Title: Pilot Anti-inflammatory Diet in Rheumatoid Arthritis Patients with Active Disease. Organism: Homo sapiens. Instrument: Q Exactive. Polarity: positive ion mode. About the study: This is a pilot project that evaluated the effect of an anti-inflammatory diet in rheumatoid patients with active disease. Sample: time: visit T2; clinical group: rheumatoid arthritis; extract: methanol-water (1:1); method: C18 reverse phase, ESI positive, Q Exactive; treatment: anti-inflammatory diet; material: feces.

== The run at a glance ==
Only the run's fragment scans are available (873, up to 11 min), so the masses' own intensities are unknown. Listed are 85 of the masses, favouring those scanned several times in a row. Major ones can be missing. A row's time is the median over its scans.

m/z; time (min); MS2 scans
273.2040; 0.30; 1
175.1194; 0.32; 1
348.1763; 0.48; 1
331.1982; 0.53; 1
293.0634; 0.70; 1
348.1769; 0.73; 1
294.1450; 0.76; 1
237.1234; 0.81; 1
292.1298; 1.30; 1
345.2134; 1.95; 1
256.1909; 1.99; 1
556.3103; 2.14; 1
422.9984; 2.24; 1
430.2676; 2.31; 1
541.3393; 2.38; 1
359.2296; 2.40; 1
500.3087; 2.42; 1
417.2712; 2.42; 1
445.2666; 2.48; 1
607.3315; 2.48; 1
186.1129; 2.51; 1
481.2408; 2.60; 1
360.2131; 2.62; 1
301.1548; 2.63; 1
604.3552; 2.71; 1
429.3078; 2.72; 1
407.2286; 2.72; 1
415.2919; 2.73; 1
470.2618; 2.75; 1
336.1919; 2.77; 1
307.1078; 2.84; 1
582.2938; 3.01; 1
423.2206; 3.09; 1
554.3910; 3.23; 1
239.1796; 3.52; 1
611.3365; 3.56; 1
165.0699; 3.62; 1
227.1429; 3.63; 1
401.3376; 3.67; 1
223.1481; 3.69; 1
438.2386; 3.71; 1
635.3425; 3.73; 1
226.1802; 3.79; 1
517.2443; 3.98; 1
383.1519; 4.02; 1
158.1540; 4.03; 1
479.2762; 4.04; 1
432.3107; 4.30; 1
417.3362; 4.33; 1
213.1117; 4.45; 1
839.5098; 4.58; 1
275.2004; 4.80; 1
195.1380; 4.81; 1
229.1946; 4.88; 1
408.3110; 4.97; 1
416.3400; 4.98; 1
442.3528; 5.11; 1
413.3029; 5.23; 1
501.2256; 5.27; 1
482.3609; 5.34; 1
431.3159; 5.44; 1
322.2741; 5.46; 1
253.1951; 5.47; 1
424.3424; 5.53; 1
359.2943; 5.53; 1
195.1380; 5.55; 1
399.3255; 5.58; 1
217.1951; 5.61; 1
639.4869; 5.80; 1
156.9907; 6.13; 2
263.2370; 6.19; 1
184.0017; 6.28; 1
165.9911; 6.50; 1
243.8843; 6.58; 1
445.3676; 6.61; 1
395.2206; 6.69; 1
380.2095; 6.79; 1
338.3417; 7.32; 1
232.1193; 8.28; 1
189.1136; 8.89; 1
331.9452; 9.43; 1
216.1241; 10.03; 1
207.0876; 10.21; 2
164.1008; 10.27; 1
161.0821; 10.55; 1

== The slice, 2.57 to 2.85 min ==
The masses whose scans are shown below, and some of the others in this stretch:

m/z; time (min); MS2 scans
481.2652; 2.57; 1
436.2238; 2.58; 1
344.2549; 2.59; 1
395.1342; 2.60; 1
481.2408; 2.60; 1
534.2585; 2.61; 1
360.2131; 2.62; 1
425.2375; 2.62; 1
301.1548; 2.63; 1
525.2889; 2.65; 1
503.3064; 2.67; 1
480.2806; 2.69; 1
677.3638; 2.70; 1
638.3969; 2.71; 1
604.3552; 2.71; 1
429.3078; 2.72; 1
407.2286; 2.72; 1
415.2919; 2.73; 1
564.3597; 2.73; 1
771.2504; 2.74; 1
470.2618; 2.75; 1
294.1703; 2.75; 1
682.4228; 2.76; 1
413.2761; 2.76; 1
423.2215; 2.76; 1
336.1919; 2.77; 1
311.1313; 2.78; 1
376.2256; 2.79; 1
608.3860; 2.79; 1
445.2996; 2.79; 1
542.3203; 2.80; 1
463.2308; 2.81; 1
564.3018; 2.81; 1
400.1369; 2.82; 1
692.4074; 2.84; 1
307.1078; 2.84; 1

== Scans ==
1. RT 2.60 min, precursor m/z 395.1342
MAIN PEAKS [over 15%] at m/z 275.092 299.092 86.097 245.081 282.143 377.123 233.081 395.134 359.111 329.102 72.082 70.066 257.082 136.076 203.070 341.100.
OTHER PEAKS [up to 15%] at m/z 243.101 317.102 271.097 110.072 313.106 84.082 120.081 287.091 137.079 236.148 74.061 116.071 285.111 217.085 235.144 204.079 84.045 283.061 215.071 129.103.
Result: Low-mass fragments fit 136.076 C8H10NO+, 129.103 C6H13N2O+, 120.081 C8H10N+, 116.071 C5H10NO2+, 86.097 C5H12N+, 84.082 C5H10N+, 84.045 C4H6NO+, 74.061 C3H8NO+, 72.082 C4H10N+, 70.066 C4H8N+. Commonly read as 136.076 (tyrosine immonium), 86.097 (leucine or isoleucine immonium), 70.066 (proline immonium), though other structures fit. No confident formula. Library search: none.

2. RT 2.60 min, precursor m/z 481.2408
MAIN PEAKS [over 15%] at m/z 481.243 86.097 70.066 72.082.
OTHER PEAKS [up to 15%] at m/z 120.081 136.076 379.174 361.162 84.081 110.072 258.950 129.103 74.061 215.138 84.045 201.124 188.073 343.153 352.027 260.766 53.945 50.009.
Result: Low-mass fragments fit 136.076 C8H10NO+, 129.103 C6H13N2O+, 120.081 C8H10N+, 86.097 C5H12N+, 84.081 C5H10N+, 84.045 C4H6NO+, 74.061 C3H8NO+, 72.082 C4H10N+, 70.066 C4H8N+. Commonly read as 136.076 (tyrosine immonium), 120.081 (phenylalanine immonium), 86.097 (leucine or isoleucine immonium), though other structures fit. Candidate ion formulas, none certain: C21H33N6O7+ 0.10. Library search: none.

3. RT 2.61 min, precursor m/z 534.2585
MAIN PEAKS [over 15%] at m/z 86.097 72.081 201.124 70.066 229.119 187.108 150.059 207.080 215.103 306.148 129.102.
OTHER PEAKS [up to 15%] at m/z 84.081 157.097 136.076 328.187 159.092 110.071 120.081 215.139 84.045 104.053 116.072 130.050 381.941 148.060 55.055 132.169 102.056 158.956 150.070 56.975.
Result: Likely formula C22H39N5O8S ([M+H]+, ion C22H40N5O8S+). Confidence 0.98. Likely class: Polypeptides.
Fragment ions: 328.187 C15H26N3O5+; 306.148 C12H24N3O4S+; 229.119 C10H17N2O4+; 215.103 C9H15N2O4+; 201.124 C9H17N2O3+; 187.108 C8H15N2O3+; 159.092 C10H11N2+; 157.097 C7H13N2O2+; 150.070 C4H12N3OS+; 150.059 C5H12NO2S+; 148.060 C5H10NO4+; 136.076 C8H10NO+; 130.050 C5H8NO3+; 129.102 C6H13N2O+; 120.081 C8H10N+; 116.072 C5H10NO2+; 110.071 C5H8N3+; 104.053 C4H10NS+; 102.056 C4H8NO2+; 86.097 C5H12N+; 84.081 C5H10N+; 84.045 C4H6NO+; 72.081 C4H10N+; 70.066 C4H8N+; 55.055 C4H7+

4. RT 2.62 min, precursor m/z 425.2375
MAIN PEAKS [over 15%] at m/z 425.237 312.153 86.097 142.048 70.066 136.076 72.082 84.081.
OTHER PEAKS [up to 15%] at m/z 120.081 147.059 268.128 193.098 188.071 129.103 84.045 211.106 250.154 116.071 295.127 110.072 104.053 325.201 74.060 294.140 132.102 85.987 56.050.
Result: Best ion formula, uncertain: C18H34N4NaO6+. Confidence 0.51.
Fragment ions: 425.237 C18H34N4NaO6+ (precursor); 312.153 C12H23N3NaO5+; 295.127 C12H20N2NaO5+; 268.128 C10H19N3NaO4+; 250.154 C11H21N3NaO2+; 211.106 C8H16N2NaO3+; 193.098 C10H13N2O2+; 188.071 C11H10NO2+; 142.048 C4H9NNaO3+; 136.076 C8H10NO+; 132.102 C6H14NO2+; 129.103 C6H13N2O+; 120.081 C8H10N+; 116.071 C5H10NO2+; 110.072 C5H8N3+; 86.097 C5H12N+; 85.987 C2NO3+; 84.081 C5H10N+; 84.045 C4H6NO+; 74.060 C3H8NO+; 72.082 C4H10N+; 70.066 C4H8N+; 56.050 C3H6N+

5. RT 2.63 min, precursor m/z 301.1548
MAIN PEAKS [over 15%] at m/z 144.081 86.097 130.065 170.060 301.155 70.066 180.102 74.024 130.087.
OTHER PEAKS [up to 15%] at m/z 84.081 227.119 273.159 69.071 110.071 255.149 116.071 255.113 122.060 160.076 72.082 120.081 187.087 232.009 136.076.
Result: The ion is C17H21N2O3+. Confidence 0.99.
Fragment ions: 301.155 C17H21N2O3+ (precursor); 273.159 C16H21N2O2+ (CO lost); 255.149 C16H19N2O+ (CH2O2 lost); 255.113 C15H15N2O2+ (C2H6O lost); 227.119 C14H15N2O+ (C3H6O2 lost); 187.087 C11H11N2O+; 180.102 C10H14NO2+; 170.060 C11H8NO+; 160.076 C10H10NO+; 144.081 C10H10N+; 136.076 C8H10NO+; 130.087 C6H12NO2+; 130.065 C9H8N+; 122.060 C7H8NO+; 120.081 C8H10N+; 116.071 C5H10NO2+; 86.097 C5H12N+; 84.081 C5H10N+; 74.024 C2H4NO2+; 72.082 C4H10N+; 70.066 C4H8N+; 69.071 C5H9+

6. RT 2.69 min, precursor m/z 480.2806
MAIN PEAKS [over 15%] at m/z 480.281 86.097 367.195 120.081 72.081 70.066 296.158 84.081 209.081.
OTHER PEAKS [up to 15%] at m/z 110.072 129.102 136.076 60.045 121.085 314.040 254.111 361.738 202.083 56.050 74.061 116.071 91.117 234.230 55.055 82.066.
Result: Low-mass fragments fit 136.076 C8H10NO+, 129.102 C6H13N2O+, 120.081 C8H10N+, 116.071 C5H10NO2+, 86.097 C5H12N+, 84.081 C5H10N+, 72.081 C4H10N+, 70.066 C4H8N+, 60.045 C2H6NO+. Commonly read as 120.081 (phenylalanine immonium), 86.097 (leucine or isoleucine immonium), 84.081 (lysine or pipecolate immonium), though other structures fit. No confident formula. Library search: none.

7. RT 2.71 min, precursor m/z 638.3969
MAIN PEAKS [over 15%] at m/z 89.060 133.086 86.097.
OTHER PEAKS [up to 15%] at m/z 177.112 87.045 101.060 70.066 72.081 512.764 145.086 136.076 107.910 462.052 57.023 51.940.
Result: Likely formula C27H56O15 ([M+NH4]+, ion C27H60NO15+). Confidence 0.92. Likely class: Glycerolipids.
Chance of each structure for C27H56O15 [M+NH4]+: OCCOCCOCCOCCOCCOCCOCCOCCOCCOCCOCCOCOCCOCCO: 0.11; OCCOCCOCCOCCOCCOCCOCC(O)COCCOCCOCCOCCOCCOCCO (in silico): 0.10; something else: 0.79
Fragment ions: 177.112 C8H17O4+; 145.086 C7H13O3+; 133.086 C6H13O3+; 101.060 C5H9O2+; 89.060 C4H9O2+; 87.045 C4H7O2+

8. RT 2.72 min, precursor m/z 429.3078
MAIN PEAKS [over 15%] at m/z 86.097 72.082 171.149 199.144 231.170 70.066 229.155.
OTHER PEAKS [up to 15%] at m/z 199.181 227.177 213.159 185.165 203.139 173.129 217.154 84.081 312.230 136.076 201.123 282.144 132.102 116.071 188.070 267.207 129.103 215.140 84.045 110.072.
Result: Likely formula C21H40N4O5 ([M+H]+, ion C21H41N4O5+). Confidence 0.99.
Chance of each structure for C21H40N4O5 [M+H]+: CC(C)CC(NC(=O)C(NC(=O)C(N)C(C)C)C(C)C)C(=O)NC(C(=O)O)C(C)C (in silico): 0.09; CCC(C)C(NC(=O)C(NC(=O)C(N)C(C)C)C(C)C)C(=O)NC(C(=O)O)C(C)C (in silico): 0.03; something else: 0.88
Fragment ions: 231.170 C11H23N2O3+; 229.155 C11H21N2O3+; 227.177 C12H23N2O2+; 203.139 C9H19N2O3+; 199.181 C11H23N2O+; 199.144 C10H19N2O2+; 185.165 C10H21N2O+; 173.129 C8H17N2O2+; 171.149 C9H19N2O+; 86.097 C5H12N+; 84.081 C5H10N+; 72.082 C4H10N+; 70.066 C4H8N+

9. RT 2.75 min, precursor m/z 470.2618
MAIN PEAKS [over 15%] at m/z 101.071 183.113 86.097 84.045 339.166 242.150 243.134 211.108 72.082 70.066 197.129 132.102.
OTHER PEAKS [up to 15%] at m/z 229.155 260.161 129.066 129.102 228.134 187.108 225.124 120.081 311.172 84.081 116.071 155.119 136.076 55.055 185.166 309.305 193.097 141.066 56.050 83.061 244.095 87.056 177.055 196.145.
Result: Likely formula C21H35N5O7 ([M+H]+, ion C21H36N5O7+). Confidence 0.96. Likely class: Polypeptides.
Fragment ions: 339.166 C15H23N4O5+; 311.172 C14H23N4O4+; 260.161 C11H22N3O4+; 243.134 C11H19N2O4+; 242.150 C11H20N3O3+; 229.155 C11H21N2O3+; 228.134 C10H18N3O3+; 225.124 C11H17N2O3+; 211.108 C10H15N2O3+; 197.129 C10H17N2O2+; 187.108 C8H15N2O3+; 183.113 C9H15N2O2+; 132.102 C6H14NO2+; 129.102 C6H13N2O+; 129.066 C5H9N2O2+; 120.081 C8H10N+; 101.071 C4H9N2O+; 86.097 C5H12N+; 84.081 C5H10N+; 84.045 C4H6NO+; 72.082 C4H10N+; 70.066 C4H8N+

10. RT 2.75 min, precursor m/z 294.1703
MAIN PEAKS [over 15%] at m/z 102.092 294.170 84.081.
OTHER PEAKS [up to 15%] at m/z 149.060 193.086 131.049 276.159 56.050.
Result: The ion is C16H24NO4+. Confidence 1.00.
Fragment ions: 294.170 C16H24NO4+ (precursor); 193.086 C11H13O3+; 149.060 C9H9O2+; 131.049 C9H7O+; 102.092 C5H12NO+; 84.081 C5H10N+

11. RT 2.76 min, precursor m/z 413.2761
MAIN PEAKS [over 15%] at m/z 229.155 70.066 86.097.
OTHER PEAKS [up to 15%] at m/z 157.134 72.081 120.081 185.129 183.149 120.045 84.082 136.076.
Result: Likely formula C20H36N4O5 ([M+H]+, ion C20H37N4O5+). Confidence 1.00. Likely class: Polypeptides.
Fragment ions: 229.155 C11H21N2O3+; 185.129 C9H17N2O2+; 157.134 C8H17N2O+; 120.081 C8H10N+; 86.097 C5H12N+; 72.081 C4H10N+; 70.066 C4H8N+

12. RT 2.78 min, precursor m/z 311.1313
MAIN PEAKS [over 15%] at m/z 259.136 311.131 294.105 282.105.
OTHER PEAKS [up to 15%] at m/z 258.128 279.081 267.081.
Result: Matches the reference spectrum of Desloratadine. Formula C19H19ClN2, ion [M+H]+, structure C1CNCCC1=C1c2ccc(Cl)cc2CCc2cccnc21. (Organoheterocyclic compounds / Benzocycloheptapyridines).
Fragment ions: 311.131 C19H20ClN2+ (precursor); 294.105 C19H17ClN+ (NH3 lost); 282.105 C18H17ClN+ (CH3N lost); 259.136 C19H17N+•

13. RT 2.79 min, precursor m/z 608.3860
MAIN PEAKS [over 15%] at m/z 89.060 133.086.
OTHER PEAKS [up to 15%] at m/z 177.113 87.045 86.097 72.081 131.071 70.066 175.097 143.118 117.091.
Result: The ion is C26H58NO14+. Confidence 0.99. Likely class: Organooxygen compounds.
Fragment ions: 177.113 C8H17O4+; 133.086 C6H13O3+; 89.060 C4H9O2+; 87.045 C4H7O2+

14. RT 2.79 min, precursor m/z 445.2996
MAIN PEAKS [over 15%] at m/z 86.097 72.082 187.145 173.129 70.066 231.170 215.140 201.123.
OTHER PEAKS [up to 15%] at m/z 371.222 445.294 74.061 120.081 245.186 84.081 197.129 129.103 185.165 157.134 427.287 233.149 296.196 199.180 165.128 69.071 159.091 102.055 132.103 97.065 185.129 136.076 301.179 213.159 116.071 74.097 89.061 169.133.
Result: Likely formula C21H40N4O6 ([M+H]+, ion C21H41N4O6+). Confidence 0.94.
Fragment ions: 245.186 C12H25N2O3+; 231.170 C11H23N2O3+; 215.140 C10H19N2O3+; 201.123 C9H17N2O3+; 199.180 C11H23N2O+; 197.129 C10H17N2O2+; 187.145 C9H19N2O2+; 185.165 C10H21N2O+; 185.129 C9H17N2O2+; 173.129 C8H17N2O2+; 165.128 C11H17O+; 159.091 C10H11N2+; 157.134 C8H17N2O+; 136.076 C8H10NO+; 132.103 C6H14NO2+; 129.103 C6H13N2O+; 120.081 C8H10N+; 102.055 C4H8NO2+; 97.065 C6H9O+; 86.097 C5H12N+; 84.081 C5H10N+; 74.061 C3H8NO+; 72.082 C4H10N+; 70.066 C4H8N+; 69.071 C5H9+

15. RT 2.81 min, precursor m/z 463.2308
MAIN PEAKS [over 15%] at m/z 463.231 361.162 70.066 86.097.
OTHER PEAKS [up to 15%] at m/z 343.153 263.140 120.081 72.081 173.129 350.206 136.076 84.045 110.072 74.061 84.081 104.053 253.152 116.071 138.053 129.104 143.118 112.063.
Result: Low-mass fragments fit 173.129 C8H17N2O2+, 136.076 C8H10NO+, 120.081 C8H10N+, 116.071 C5H10NO2+, 86.097 C5H12N+, 84.081 C5H10N+, 84.045 C4H6NO+, 72.081 C4H10N+, 70.066 C4H8N+. Commonly read as 120.081 (phenylalanine immonium), 86.097 (leucine or isoleucine immonium), 70.066 (proline immonium), though other structures fit. Candidate ion formulas, none certain: C21H31N6O6+ 0.22. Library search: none.

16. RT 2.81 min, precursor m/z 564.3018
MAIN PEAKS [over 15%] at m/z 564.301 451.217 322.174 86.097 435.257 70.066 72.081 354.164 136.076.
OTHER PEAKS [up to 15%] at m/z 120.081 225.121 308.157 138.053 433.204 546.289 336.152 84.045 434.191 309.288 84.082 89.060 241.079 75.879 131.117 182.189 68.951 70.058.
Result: Likely formula C25H43N5O8 ([M+Na]+, ion C25H43N5NaO8+). Another ion of the same compound would help confirm this. Confidence 0.75.
Fragment ions: 564.301 C25H43N5NaO8+ (precursor); 451.217 C19H32N4NaO7+; 434.191 C19H29N3NaO7+; 336.152 C11H22N5O7+; 309.288 C17H38N2NaO+; 308.157 C10H22N5O6+; 241.079 C5H13N4O7+; 225.121 C9H18N2NaO3+; 138.053 C5H9NNaO2+; 136.076 C8H10NO+; 120.081 C8H10N+; 89.060 C4H9O2+; 86.097 C5H12N+; 84.082 C5H10N+; 84.045 C4H6NO+; 72.081 C4H10N+; 70.066 C4H8N+

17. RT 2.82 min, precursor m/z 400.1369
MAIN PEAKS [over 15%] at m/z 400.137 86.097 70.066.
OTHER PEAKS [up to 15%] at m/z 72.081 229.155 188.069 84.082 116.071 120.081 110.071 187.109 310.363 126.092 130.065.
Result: Low-mass fragments fit 130.065 C9H8N+, 126.092 C7H12NO+, 120.081 C8H10N+, 116.071 C5H10NO2+, 110.071 C5H8N3+, 86.097 C5H12N+, 84.082 C5H10N+, 72.081 C4H10N+, 70.066 C4H8N+. Commonly read as 120.081 (phenylalanine immonium), 86.097 (leucine or isoleucine immonium), 84.082 (lysine or pipecolate immonium), though other structures fit. No confident formula. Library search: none.

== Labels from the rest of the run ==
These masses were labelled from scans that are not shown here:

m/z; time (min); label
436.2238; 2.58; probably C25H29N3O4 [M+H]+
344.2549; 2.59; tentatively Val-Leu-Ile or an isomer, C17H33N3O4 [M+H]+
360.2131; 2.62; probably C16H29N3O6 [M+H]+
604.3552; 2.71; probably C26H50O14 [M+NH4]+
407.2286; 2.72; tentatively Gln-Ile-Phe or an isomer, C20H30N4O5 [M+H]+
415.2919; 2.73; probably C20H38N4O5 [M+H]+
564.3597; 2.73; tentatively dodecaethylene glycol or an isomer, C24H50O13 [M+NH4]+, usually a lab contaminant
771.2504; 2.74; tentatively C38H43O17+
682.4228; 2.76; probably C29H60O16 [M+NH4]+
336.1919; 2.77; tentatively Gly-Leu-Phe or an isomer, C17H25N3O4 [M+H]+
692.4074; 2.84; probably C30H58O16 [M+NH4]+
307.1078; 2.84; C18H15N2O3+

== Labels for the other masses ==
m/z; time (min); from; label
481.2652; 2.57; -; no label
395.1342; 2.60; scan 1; no label
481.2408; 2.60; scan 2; no label
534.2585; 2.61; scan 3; probably C22H39N5O8S [M+H]+
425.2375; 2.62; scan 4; tentatively C18H34N4NaO6+
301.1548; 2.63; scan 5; C17H21N2O3+
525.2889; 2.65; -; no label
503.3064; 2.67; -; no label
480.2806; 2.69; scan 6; no label
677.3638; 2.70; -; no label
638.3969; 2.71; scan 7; probably C27H56O15 [M+NH4]+
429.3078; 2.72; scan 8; probably C21H40N4O5 [M+H]+
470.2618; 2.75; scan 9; probably C21H35N5O7 [M+H]+
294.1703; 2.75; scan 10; C16H24NO4+
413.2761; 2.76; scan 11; probably C20H36N4O5 [M+H]+
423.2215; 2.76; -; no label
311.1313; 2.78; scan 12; putatively Desloratadine, C19H19ClN2 [M+H]+
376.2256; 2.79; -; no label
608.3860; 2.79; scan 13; C26H58NO14+
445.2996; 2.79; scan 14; probably C21H40N4O6 [M+H]+
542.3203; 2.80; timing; probably [M+H]+ of the molecule that gives 564.3018 (C25H43N5O8)
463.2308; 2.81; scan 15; no label
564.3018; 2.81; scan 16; probably C25H43N5O8 [M+Na]+
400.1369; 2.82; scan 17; no label

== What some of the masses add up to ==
- At 2.81 min, 2 masses probably come from one molecule, C25H43N5O8: 564.3018 [M+Na]+ and 542.3203 [M+H]+.